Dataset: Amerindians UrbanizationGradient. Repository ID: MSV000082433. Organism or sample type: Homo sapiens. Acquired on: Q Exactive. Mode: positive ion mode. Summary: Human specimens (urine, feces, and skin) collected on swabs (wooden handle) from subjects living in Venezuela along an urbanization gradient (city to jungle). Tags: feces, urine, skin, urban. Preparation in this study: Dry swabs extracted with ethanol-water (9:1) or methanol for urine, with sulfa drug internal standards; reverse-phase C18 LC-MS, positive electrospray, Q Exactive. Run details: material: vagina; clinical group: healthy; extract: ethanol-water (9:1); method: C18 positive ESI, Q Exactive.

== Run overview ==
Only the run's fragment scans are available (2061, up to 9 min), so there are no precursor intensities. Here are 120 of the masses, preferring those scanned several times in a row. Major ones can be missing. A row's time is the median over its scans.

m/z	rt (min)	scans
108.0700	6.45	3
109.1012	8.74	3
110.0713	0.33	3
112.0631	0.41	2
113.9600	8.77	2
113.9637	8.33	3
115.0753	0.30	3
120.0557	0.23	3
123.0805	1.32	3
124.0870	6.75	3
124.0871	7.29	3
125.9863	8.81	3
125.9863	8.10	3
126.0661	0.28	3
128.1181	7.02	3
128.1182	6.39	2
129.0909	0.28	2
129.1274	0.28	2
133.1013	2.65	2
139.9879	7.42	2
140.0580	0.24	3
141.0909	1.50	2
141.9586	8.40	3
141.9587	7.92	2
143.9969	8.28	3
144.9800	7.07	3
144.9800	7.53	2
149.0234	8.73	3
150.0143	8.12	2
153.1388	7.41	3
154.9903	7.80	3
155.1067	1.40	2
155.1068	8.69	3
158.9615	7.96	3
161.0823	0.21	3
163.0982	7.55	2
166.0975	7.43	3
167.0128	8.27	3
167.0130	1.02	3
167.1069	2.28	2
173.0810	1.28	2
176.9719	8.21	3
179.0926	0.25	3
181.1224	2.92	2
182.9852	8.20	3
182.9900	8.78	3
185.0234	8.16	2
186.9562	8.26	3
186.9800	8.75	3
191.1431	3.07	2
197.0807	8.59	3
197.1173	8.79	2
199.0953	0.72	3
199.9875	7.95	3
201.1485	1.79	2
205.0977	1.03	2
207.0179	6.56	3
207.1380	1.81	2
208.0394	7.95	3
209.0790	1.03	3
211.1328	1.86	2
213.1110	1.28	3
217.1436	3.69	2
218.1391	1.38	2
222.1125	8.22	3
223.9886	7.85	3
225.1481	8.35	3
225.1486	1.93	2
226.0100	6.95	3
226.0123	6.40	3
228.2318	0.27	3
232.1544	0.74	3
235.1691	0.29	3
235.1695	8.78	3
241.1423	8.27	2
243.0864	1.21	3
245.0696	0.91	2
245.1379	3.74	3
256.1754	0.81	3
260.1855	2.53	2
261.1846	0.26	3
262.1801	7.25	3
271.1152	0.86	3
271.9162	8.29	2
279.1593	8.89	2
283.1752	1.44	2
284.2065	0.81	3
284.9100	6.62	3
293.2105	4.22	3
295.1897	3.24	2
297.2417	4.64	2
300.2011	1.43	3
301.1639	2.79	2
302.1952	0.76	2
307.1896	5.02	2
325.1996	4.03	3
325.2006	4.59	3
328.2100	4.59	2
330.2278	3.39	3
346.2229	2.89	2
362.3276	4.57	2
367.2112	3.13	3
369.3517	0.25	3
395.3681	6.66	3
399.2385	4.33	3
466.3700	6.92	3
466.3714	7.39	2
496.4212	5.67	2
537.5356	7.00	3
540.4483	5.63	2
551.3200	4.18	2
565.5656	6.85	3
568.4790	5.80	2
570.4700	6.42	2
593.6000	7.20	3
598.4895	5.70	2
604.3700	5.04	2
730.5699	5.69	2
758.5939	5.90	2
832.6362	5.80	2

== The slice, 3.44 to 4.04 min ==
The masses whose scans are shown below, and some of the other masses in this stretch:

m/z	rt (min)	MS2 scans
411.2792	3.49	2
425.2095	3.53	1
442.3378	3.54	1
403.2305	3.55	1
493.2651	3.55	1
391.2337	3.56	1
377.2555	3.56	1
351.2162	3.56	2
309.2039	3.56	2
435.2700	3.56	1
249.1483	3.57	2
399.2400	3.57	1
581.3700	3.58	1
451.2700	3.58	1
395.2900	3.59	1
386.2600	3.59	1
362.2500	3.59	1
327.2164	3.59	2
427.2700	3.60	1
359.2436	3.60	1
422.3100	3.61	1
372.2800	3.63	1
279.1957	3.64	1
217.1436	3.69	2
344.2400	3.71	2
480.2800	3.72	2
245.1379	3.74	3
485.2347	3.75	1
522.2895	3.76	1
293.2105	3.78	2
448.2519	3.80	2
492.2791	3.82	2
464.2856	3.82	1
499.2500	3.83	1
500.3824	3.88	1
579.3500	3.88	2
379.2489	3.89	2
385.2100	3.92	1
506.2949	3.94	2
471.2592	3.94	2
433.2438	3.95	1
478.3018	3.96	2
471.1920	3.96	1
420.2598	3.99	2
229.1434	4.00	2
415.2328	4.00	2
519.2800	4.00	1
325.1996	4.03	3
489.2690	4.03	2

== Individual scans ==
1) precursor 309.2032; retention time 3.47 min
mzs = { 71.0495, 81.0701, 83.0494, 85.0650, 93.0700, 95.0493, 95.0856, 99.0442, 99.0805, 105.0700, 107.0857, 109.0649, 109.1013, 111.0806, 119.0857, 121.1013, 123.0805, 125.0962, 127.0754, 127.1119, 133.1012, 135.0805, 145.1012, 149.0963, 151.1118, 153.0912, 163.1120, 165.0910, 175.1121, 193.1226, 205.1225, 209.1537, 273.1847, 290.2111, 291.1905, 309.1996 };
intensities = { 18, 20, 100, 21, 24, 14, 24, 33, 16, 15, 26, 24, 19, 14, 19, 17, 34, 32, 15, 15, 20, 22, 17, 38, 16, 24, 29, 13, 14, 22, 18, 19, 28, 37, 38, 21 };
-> By mass alone: 127.1119 C8H15O+, 127.0754 C7H11O2+, 111.0806 C7H11O+, 109.1013 C8H13+, 109.0649 C7H9O+, 107.0857 C8H11+, 105.0700 C8H9+, 99.0805 C6H11O+, 99.0442 C5H7O2+, 95.0856 C7H11+, 95.0493 C6H7O+, 93.0700 C7H9+, 85.0650 C5H9O+, 83.0494 C5H7O+, 81.0701 C6H9+, 71.0495 C4H7O+. Candidate ion formulas, none certain: C13H29N2O6+, score 0.44. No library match.

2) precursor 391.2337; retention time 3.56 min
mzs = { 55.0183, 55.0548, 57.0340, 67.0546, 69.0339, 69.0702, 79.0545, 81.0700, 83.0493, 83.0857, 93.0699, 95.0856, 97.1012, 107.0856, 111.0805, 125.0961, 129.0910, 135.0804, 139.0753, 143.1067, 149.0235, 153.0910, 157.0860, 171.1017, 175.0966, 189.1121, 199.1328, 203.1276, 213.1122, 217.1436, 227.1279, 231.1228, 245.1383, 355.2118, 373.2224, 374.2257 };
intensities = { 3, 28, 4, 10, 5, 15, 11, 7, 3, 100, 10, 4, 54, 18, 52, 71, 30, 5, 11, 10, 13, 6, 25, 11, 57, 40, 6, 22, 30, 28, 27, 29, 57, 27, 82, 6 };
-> Ion formula probably C19H35O8+.
Peak formulas, by exact mass: m/z 55.0548 C4H7+; m/z 57.0340 C3H5O+; m/z 67.0546 C5H7+; m/z 69.0339 C4H5O+; m/z 69.0702 C5H9+; m/z 79.0545 C6H7+; m/z 81.0700 C6H9+; m/z 83.0857 C6H11+; m/z 93.0699 C7H9+; m/z 97.1012 C7H13+; m/z 107.0856 C8H11+; m/z 111.0805 C7H11O+; m/z 129.0910 C7H13O2+; m/z 139.0753 C8H11O2+; m/z 143.1067 C8H15O2+; m/z 149.0235 C8H5O3+; m/z 153.0910 C9H13O2+; m/z 157.0860 C8H13O3+; m/z 171.1017 C9H15O3+; m/z 175.0966 C8H15O4+; m/z 189.1121 C9H17O4+; m/z 199.1328 C11H19O3+; m/z 203.1276 C10H19O4+; m/z 213.1122 C11H17O4+; m/z 217.1436 C11H21O4+; m/z 227.1279 C12H19O4+; m/z 231.1228 C11H19O5+; m/z 245.1383 C12H21O5+; m/z 355.2118 C19H31O6+ (2 H2O lost); m/z 373.2224 C19H33O7+ (H2O lost)

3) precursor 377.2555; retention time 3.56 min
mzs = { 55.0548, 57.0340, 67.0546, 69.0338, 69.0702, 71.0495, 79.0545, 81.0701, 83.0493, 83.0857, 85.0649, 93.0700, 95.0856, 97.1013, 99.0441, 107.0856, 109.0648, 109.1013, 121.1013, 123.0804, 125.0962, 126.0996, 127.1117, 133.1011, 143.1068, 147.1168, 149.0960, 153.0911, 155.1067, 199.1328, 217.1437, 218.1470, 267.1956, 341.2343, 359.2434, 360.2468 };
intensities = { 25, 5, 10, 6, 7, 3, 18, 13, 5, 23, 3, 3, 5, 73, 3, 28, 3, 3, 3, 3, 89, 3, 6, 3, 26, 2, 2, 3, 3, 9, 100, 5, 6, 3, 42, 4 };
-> Ion formula probably C19H37O7+.
Peak formulas, by exact mass: m/z 55.0548 C4H7+; m/z 57.0340 C3H5O+; m/z 67.0546 C5H7+; m/z 69.0338 C4H5O+; m/z 69.0702 C5H9+; m/z 79.0545 C6H7+; m/z 81.0701 C6H9+; m/z 83.0493 C5H7O+; m/z 83.0857 C6H11+; m/z 95.0856 C7H11+; m/z 97.1013 C7H13+; m/z 107.0856 C8H11+; m/z 127.1117 C8H15O+; m/z 143.1068 C8H15O2+; m/z 199.1328 C11H19O3+; m/z 217.1437 C11H21O4+; m/z 267.1956 C16H27O3+; m/z 359.2434 C19H35O6+ (H2O lost)

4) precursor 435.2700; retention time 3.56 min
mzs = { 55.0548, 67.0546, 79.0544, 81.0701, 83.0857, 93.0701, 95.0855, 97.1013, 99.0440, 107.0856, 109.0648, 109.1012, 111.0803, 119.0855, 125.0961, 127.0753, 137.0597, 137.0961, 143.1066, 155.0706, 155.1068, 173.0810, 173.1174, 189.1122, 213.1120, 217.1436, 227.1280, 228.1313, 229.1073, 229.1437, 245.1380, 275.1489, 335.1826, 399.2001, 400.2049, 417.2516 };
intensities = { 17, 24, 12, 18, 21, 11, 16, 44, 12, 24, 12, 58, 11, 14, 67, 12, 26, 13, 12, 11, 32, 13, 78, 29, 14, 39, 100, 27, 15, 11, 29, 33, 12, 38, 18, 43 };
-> By mass alone: 173.1174 C9H17O3+, 155.1068 C9H15O2+, 155.0706 C8H11O3+, 137.0961 C9H13O+, 119.0855 C9H11+, 109.1012 C8H13+, 109.0648 C7H9O+, 107.0856 C8H11+, 99.0440 C5H7O2+, 97.1013 C7H13+, 95.0855 C7H11+, 93.0701 C7H9+, 83.0857 C6H11+, 81.0701 C6H9+, 79.0544 C6H7+, 67.0546 C5H7+, 55.0548 C4H7+. Candidate ion formulas, none certain: C20H39N2O8+, score 0.34. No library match.

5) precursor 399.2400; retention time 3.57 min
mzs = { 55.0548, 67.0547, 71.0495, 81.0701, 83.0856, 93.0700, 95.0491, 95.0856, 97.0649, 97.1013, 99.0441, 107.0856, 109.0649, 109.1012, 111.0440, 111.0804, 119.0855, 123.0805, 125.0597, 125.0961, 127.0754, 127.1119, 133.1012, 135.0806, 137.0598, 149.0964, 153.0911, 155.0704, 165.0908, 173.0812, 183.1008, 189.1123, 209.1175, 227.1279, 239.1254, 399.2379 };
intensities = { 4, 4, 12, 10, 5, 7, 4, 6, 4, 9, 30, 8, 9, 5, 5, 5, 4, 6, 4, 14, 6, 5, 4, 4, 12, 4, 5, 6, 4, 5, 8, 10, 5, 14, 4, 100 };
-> Ion formula probably C21H35O7+. Confidence 0.74.
Peak formulas, by exact mass: m/z 55.0548 C4H7+; m/z 67.0547 C5H7+; m/z 71.0495 C4H7O+; m/z 81.0701 C6H9+; m/z 83.0856 C6H11+; m/z 93.0700 C7H9+; m/z 95.0491 C6H7O+; m/z 95.0856 C7H11+; m/z 97.0649 C6H9O+; m/z 97.1013 C7H13+; m/z 99.0441 C5H7O2+; m/z 107.0856 C8H11+; m/z 109.0649 C7H9O+; m/z 109.1012 C8H13+; m/z 111.0440 C6H7O2+; m/z 111.0804 C7H11O+; m/z 119.0855 C9H11+; m/z 125.0597 C7H9O2+; m/z 127.0754 C7H11O2+; m/z 127.1119 C8H15O+; m/z 133.1012 C10H13+; m/z 137.0598 C8H9O2+; m/z 149.0964 C10H13O+; m/z 153.0911 C9H13O2+; m/z 155.0704 C8H11O3+; m/z 165.0908 C10H13O2+; m/z 173.0812 C8H13O4+; m/z 183.1008 C10H15O3+; m/z 189.1123 C9H17O4+; m/z 209.1175 C12H17O3+; m/z 227.1279 C12H19O4+; m/z 399.2379 C21H35O7+ (precursor)

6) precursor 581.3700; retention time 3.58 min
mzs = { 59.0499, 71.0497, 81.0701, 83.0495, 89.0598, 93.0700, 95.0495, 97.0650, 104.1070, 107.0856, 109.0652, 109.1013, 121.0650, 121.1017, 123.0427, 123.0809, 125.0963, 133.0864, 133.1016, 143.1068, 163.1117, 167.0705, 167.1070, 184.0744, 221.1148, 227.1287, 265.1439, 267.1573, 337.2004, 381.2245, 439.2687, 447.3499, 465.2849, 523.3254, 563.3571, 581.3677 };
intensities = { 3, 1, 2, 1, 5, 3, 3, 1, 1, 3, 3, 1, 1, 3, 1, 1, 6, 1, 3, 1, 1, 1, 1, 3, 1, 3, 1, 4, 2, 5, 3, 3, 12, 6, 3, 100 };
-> By mass alone: 143.1068 C8H15O2+, 133.1016 C10H13+, 133.0864 C6H13O3+, 121.0650 C8H9O+, 109.1013 C8H13+, 109.0652 C7H9O+, 107.0856 C8H11+, 104.1070 C5H14NO+, 97.0650 C6H9O+, 95.0495 C6H7O+, 93.0700 C7H9+, 89.0598 C4H9O2+, 83.0495 C5H7O+, 81.0701 C6H9+, 71.0497 C4H7O+, 59.0499 C3H7O+. Formula: undetermined. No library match.

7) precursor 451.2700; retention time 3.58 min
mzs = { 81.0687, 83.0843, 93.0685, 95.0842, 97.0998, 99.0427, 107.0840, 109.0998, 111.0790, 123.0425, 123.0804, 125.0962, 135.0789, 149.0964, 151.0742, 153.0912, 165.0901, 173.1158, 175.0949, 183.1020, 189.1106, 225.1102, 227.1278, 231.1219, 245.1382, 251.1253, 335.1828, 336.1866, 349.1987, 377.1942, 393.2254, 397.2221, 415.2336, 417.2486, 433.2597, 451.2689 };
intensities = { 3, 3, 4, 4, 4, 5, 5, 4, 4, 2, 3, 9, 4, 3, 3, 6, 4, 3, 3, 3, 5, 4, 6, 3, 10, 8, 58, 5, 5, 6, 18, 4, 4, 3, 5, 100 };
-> Ion formula probably C25H39O7+. This scan alone may not settle the call.

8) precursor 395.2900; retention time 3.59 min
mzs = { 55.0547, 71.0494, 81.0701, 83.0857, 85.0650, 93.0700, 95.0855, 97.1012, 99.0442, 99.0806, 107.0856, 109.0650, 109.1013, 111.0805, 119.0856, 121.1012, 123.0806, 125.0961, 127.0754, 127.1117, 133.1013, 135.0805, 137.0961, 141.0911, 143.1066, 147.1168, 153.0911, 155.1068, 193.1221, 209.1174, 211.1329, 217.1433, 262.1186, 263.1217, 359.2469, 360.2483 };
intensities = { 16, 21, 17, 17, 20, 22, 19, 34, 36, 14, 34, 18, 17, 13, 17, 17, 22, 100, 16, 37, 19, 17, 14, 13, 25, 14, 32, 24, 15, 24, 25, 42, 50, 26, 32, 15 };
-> By mass alone: 155.1068 C9H15O2+, 147.1168 C11H15+, 143.1066 C8H15O2+, 141.0911 C8H13O2+, 137.0961 C9H13O+, 133.1013 C10H13+, 127.1117 C8H15O+, 127.0754 C7H11O2+, 119.0856 C9H11+, 111.0805 C7H11O+, 109.1013 C8H13+, 109.0650 C7H9O+, 107.0856 C8H11+, 99.0806 C6H11O+, 99.0442 C5H7O2+, 97.1012 C7H13+, 95.0855 C7H11+, 93.0700 C7H9+, 85.0650 C5H9O+, 83.0857 C6H11+, 81.0701 C6H9+, 71.0494 C4H7O+, 55.0547 C4H7+. Formula: undetermined. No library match.

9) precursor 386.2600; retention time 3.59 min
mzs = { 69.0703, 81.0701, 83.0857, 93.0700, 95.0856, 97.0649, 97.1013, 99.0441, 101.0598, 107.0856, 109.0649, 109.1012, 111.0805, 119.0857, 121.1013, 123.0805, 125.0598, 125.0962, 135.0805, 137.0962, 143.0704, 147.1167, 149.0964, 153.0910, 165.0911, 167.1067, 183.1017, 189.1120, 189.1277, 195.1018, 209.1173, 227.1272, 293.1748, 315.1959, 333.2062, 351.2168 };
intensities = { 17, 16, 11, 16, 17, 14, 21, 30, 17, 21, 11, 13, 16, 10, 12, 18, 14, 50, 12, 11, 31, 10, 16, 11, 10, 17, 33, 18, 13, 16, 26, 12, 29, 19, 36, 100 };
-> By mass alone: 149.0964 C10H13O+, 147.1167 C11H15+, 143.0704 C7H11O3+, 137.0962 C9H13O+, 125.0598 C7H9O2+, 119.0857 C9H11+, 111.0805 C7H11O+, 109.1012 C8H13+, 109.0649 C7H9O+, 107.0856 C8H11+, 101.0598 C5H9O2+, 99.0441 C5H7O2+, 97.1013 C7H13+, 97.0649 C6H9O+, 95.0856 C7H11+, 93.0700 C7H9+, 83.0857 C6H11+, 81.0701 C6H9+, 69.0703 C5H9+. Formula: undetermined. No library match.

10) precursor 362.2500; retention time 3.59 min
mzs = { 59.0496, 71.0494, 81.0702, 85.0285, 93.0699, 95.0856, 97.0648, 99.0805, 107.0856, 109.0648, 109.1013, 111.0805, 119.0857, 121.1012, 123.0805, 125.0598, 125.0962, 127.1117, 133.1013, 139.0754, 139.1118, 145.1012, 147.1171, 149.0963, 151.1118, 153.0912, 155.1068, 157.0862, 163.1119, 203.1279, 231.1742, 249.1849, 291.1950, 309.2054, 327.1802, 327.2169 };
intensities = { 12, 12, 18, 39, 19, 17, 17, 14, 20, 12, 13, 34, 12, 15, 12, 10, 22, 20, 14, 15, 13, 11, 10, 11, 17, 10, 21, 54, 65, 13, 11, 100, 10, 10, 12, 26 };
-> By mass alone: 163.1119 C11H15O+, 157.0862 C8H13O3+, 155.1068 C9H15O2+, 151.1118 C10H15O+, 149.0963 C10H13O+, 147.1171 C11H15+, 145.1012 C11H13+, 139.1118 C9H15O+, 133.1013 C10H13+, 127.1117 C8H15O+, 125.0598 C7H9O2+, 119.0857 C9H11+, 111.0805 C7H11O+, 109.1013 C8H13+, 109.0648 C7H9O+, 107.0856 C8H11+, 99.0805 C6H11O+, 97.0648 C6H9O+, 95.0856 C7H11+, 93.0699 C7H9+, 85.0285 C4H5O2+, 81.0702 C6H9+, 71.0494 C4H7O+, 59.0496 C3H7O+. Formula: undetermined. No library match.

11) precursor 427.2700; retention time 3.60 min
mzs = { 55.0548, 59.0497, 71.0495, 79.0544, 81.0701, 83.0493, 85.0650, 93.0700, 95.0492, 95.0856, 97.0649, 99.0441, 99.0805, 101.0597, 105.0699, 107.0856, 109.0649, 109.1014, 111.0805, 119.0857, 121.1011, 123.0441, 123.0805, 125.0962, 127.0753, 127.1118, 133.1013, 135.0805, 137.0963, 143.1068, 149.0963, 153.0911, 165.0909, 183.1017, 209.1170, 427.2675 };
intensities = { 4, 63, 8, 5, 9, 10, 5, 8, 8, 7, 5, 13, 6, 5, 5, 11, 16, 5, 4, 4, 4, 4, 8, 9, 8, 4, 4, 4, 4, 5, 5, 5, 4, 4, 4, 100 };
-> Candidate ion formulas, none certain: C23H39O7+, score 0.54. If C23H39O7+: fragment formulas: 209.1170 C12H17O3+, 183.1017 C10H15O3+, 165.0909 C10H13O2+, 153.0911 C9H13O2+, 149.0963 C10H13O+, 143.1068 C8H15O2+, 137.0963 C9H13O+, 133.1013 C10H13+, 127.1118 C8H15O+, 127.0753 C7H11O2+, 123.0441 C7H7O2+, 119.0857 C9H11+, 111.0805 C7H11O+, 109.1014 C8H13+, 109.0649 C7H9O+, 107.0856 C8H11+, 105.0699 C8H9+, 101.0597 C5H9O2+, 99.0805 C6H11O+, 99.0441 C5H7O2+, 97.0649 C6H9O+, 95.0856 C7H11+, 95.0492 C6H7O+, 93.0700 C7H9+, 85.0650 C5H9O+, 83.0493 C5H7O+, 81.0701 C6H9+, 79.0544 C6H7+, 71.0495 C4H7O+, 59.0497 C3H7O+, 55.0548 C4H7+. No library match. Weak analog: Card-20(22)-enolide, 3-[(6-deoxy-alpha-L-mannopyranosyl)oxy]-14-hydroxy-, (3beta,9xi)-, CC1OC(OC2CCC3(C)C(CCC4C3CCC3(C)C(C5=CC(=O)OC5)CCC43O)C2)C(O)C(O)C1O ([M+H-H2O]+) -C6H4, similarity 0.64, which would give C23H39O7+.

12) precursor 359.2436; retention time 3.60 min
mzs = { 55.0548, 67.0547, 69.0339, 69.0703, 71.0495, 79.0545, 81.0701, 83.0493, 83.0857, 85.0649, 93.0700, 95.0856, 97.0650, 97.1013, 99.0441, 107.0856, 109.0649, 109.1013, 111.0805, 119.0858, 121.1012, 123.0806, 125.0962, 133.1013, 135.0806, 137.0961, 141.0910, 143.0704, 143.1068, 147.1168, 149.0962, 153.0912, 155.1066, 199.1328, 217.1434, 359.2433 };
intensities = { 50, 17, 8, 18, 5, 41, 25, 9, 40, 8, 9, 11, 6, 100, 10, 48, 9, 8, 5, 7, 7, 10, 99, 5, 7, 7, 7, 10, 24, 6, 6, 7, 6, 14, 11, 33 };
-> Ion formula probably C19H35O6+. This scan alone may not settle the call. Confidence 0.67.
Peak formulas, by exact mass: m/z 55.0548 C4H7+; m/z 67.0547 C5H7+; m/z 69.0339 C4H5O+; m/z 69.0703 C5H9+; m/z 71.0495 C4H7O+; m/z 79.0545 C6H7+; m/z 81.0701 C6H9+; m/z 83.0493 C5H7O+; m/z 83.0857 C6H11+; m/z 85.0649 C5H9O+; m/z 93.0700 C7H9+; m/z 95.0856 C7H11+; m/z 97.0650 C6H9O+; m/z 97.1013 C7H13+; m/z 99.0441 C5H7O2+; m/z 107.0856 C8H11+; m/z 109.0649 C7H9O+; m/z 109.1013 C8H13+; m/z 111.0805 C7H11O+; m/z 119.0858 C9H11+; m/z 133.1013 C10H13+; m/z 137.0961 C9H13O+; m/z 141.0910 C8H13O2+; m/z 143.0704 C7H11O3+; m/z 143.1068 C8H15O2+; m/z 147.1168 C11H15+; m/z 149.0962 C10H13O+; m/z 153.0912 C9H13O2+; m/z 155.1066 C9H15O2+; m/z 199.1328 C11H19O3+; m/z 217.1434 C11H21O4+; m/z 359.2433 C19H35O6+ (precursor)

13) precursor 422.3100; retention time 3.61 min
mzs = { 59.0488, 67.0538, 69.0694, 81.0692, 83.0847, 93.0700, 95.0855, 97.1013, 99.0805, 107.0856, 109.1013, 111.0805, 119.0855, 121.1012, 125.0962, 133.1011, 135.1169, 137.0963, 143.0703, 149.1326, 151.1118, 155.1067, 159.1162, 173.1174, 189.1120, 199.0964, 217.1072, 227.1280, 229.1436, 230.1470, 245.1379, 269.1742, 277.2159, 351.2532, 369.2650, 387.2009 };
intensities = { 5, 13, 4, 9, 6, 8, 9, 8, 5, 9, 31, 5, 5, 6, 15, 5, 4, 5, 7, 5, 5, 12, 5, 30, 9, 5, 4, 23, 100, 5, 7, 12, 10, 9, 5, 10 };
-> Tentatively the lipid MG 18:1;O3 (C21H40O7, [M+NH4]+). Confidence 0.51.
Peak formulas, by exact mass: m/z 59.0488 C3H7O+; m/z 67.0538 C5H7+; m/z 69.0694 C5H9+; m/z 81.0692 C6H9+; m/z 83.0847 C6H11+; m/z 93.0700 C7H9+; m/z 95.0855 C7H11+; m/z 97.1013 C7H13+; m/z 99.0805 C6H11O+; m/z 107.0856 C8H11+; m/z 109.1013 C8H13+; m/z 111.0805 C7H11O+; m/z 119.0855 C9H11+; m/z 133.1011 C10H13+; m/z 135.1169 C10H15+; m/z 137.0963 C9H13O+; m/z 143.0703 C7H11O3+; m/z 149.1326 C11H17+; m/z 151.1118 C10H15O+; m/z 155.1067 C9H15O2+; m/z 159.1162 C12H15+; m/z 173.1174 C9H17O3+; m/z 189.1120 C9H17O4+; m/z 199.0964 C10H15O4+; m/z 217.1072 C10H17O5+; m/z 227.1280 C12H19O4+; m/z 229.1436 C12H21O4+; m/z 277.2159 C18H29O2+; m/z 351.2532 C21H35O4+; m/z 369.2650 C21H37O5+ (2 H2O + NH3 lost)

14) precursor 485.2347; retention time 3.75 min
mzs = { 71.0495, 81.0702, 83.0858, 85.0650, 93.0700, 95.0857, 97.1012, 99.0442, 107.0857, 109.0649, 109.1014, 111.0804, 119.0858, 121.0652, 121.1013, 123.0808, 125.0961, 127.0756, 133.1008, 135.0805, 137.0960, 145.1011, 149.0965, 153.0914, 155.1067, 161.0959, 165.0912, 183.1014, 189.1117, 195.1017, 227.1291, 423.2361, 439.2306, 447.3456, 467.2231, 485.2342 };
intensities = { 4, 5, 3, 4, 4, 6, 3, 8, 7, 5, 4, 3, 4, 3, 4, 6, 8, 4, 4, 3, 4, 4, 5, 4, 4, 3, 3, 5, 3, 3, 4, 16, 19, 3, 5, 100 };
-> Losses from the precursor: H2O to 467.2231, CH2O2 to 439.2306. Candidate ion formulas, none certain: C19H37N2O12+, score 0.65; C28H37O5S+, score 0.21; C22H38NaO10+, score 0.09. The first would be C19H36N2O12 as [M+H]+. If C19H37N2O12+: fragments: 467.2231 C19H35N2O11+, 439.2306 C18H35N2O10+, 423.2361 C18H35N2O9+, 227.1291 C12H19O4+, 195.1017 C11H15O3+, 189.1117 C9H17O4+, 183.1014 C10H15O3+, 165.0912 C10H13O2+, 161.0959 C11H13O+, 155.1067 C9H15O2+, 153.0914 C9H13O2+, 149.0965 C10H13O+, 145.1011 C11H13+, 137.0960 C9H13O+, 133.1008 C10H13+, 127.0756 C7H11O2+, 121.0652 C8H9O+, 119.0858 C9H11+, 111.0804 C7H11O+, 109.1014 C8H13+, 109.0649 C7H9O+, 107.0857 C8H11+, 99.0442 C5H7O2+, 97.1012 C7H13+, 95.0857 C7H11+, 93.0700 C7H9+, 85.0650 C5H9O+, 83.0858 C6H11+, 81.0702 C6H9+, 71.0495 C4H7O+. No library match.

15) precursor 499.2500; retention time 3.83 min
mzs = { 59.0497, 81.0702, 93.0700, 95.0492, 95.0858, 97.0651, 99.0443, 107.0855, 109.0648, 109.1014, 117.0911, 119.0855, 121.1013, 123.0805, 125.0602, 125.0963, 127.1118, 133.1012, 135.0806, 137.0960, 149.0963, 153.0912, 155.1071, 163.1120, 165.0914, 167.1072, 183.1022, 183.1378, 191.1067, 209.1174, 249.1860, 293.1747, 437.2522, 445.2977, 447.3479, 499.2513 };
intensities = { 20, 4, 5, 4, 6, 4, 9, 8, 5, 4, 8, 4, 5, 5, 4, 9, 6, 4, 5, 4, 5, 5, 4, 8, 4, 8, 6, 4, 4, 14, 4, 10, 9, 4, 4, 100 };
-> By mass alone: 163.1120 C11H15O+, 155.1071 C9H15O2+, 149.0963 C10H13O+, 133.1012 C10H13+, 127.1118 C8H15O+, 125.0602 C7H9O2+, 119.0855 C9H11+, 117.0911 C6H13O2+, 109.1014 C8H13+, 109.0648 C7H9O+, 107.0855 C8H11+, 99.0443 C5H7O2+, 97.0651 C6H9O+, 95.0858 C7H11+, 95.0492 C6H7O+, 93.0700 C7H9+, 81.0702 C6H9+, 59.0497 C3H7O+. Candidate ion formulas, none certain: C20H39N2O12+, score 0.37. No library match.

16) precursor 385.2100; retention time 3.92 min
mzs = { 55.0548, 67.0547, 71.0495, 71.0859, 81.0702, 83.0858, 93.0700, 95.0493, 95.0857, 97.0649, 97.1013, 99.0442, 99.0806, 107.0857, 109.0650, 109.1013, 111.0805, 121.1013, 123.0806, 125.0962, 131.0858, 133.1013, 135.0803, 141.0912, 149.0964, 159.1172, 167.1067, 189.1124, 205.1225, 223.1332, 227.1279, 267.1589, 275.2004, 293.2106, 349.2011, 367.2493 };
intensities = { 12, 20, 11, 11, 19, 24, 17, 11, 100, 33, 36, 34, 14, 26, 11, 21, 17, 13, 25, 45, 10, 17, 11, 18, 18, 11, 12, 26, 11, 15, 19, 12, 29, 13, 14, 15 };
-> By mass alone: 159.1172 C12H15+, 149.0964 C10H13O+, 141.0912 C8H13O2+, 133.1013 C10H13+, 131.0858 C10H11+, 111.0805 C7H11O+, 109.1013 C8H13+, 109.0650 C7H9O+, 107.0857 C8H11+, 99.0806 C6H11O+, 99.0442 C5H7O2+, 97.1013 C7H13+, 97.0649 C6H9O+, 95.0857 C7H11+, 95.0493 C6H7O+, 93.0700 C7H9+, 83.0858 C6H11+, 81.0702 C6H9+, 71.0859 C5H11+, 71.0495 C4H7O+, 67.0547 C5H7+, 55.0548 C4H7+. Formula: undetermined. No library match.

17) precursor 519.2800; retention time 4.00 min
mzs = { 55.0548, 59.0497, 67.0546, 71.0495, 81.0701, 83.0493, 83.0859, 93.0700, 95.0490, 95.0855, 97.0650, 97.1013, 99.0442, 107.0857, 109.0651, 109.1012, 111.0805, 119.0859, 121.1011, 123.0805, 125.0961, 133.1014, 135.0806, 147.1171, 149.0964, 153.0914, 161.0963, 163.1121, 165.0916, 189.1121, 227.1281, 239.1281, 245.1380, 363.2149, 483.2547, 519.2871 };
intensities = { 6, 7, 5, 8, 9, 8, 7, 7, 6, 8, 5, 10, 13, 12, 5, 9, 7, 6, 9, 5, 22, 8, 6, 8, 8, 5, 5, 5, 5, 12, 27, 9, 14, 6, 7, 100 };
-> Candidate ion formulas, none certain: C25H43O11+, score 0.86. If C25H43O11+: peaks explained: 245.1380 C12H21O5+, 239.1281 C13H19O4+, 227.1281 C12H19O4+, 189.1121 C9H17O4+, 165.0916 C10H13O2+, 163.1121 C11H15O+, 161.0963 C11H13O+, 153.0914 C9H13O2+, 149.0964 C10H13O+, 147.1171 C11H15+, 133.1014 C10H13+, 119.0859 C9H11+, 111.0805 C7H11O+, 109.1012 C8H13+, 109.0651 C7H9O+, 107.0857 C8H11+, 99.0442 C5H7O2+, 97.1013 C7H13+, 97.0650 C6H9O+, 95.0855 C7H11+, 95.0490 C6H7O+, 93.0700 C7H9+, 83.0859 C6H11+, 83.0493 C5H7O+, 81.0701 C6H9+, 71.0495 C4H7O+, 67.0546 C5H7+, 59.0497 C3H7O+, 55.0548 C4H7+. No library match.

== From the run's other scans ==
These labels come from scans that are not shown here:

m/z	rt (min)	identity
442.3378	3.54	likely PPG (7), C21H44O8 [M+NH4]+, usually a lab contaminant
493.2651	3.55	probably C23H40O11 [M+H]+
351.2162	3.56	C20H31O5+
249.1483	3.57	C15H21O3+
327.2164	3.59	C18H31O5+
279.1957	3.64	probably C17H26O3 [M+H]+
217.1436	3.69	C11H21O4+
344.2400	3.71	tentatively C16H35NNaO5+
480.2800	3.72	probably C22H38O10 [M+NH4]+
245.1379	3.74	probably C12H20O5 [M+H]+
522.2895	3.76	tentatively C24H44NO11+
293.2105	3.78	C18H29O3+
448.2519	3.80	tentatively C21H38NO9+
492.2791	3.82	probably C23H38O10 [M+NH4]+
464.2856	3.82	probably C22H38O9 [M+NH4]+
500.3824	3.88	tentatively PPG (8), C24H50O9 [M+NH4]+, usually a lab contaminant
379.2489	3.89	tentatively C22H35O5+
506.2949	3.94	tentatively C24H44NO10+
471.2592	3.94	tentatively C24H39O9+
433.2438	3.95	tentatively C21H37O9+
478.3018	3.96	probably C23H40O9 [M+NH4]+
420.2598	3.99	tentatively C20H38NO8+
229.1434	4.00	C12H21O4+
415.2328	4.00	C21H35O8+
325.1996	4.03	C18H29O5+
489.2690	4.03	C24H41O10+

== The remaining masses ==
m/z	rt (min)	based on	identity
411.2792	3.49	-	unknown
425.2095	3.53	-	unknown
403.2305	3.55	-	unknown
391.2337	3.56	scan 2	tentatively C19H35O8+
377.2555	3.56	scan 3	tentatively C19H37O7+
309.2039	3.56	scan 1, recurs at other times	unknown (perhaps background, or a peak's tail)
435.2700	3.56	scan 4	unknown
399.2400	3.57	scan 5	tentatively C21H35O7+
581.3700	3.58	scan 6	unknown
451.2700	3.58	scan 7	tentatively C25H39O7+
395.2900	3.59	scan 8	unknown
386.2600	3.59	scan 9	unknown
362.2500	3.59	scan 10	unknown
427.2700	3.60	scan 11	unknown
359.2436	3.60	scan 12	tentatively C19H35O6+
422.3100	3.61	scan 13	tentatively MG 18:1;O3, C21H40O7 [M+NH4]+
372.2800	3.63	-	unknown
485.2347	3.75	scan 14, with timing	probably [M+Na]+ of the molecule that gives 480.2800 (C22H38O10)
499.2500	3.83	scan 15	unknown
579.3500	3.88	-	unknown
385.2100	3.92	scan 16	unknown
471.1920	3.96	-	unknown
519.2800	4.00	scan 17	unknown

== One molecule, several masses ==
- At 3.72 min, 2 masses probably come from one molecule, C22H38O10: 480.2800 [M+NH4]+ and 485.2347 [M+Na]+.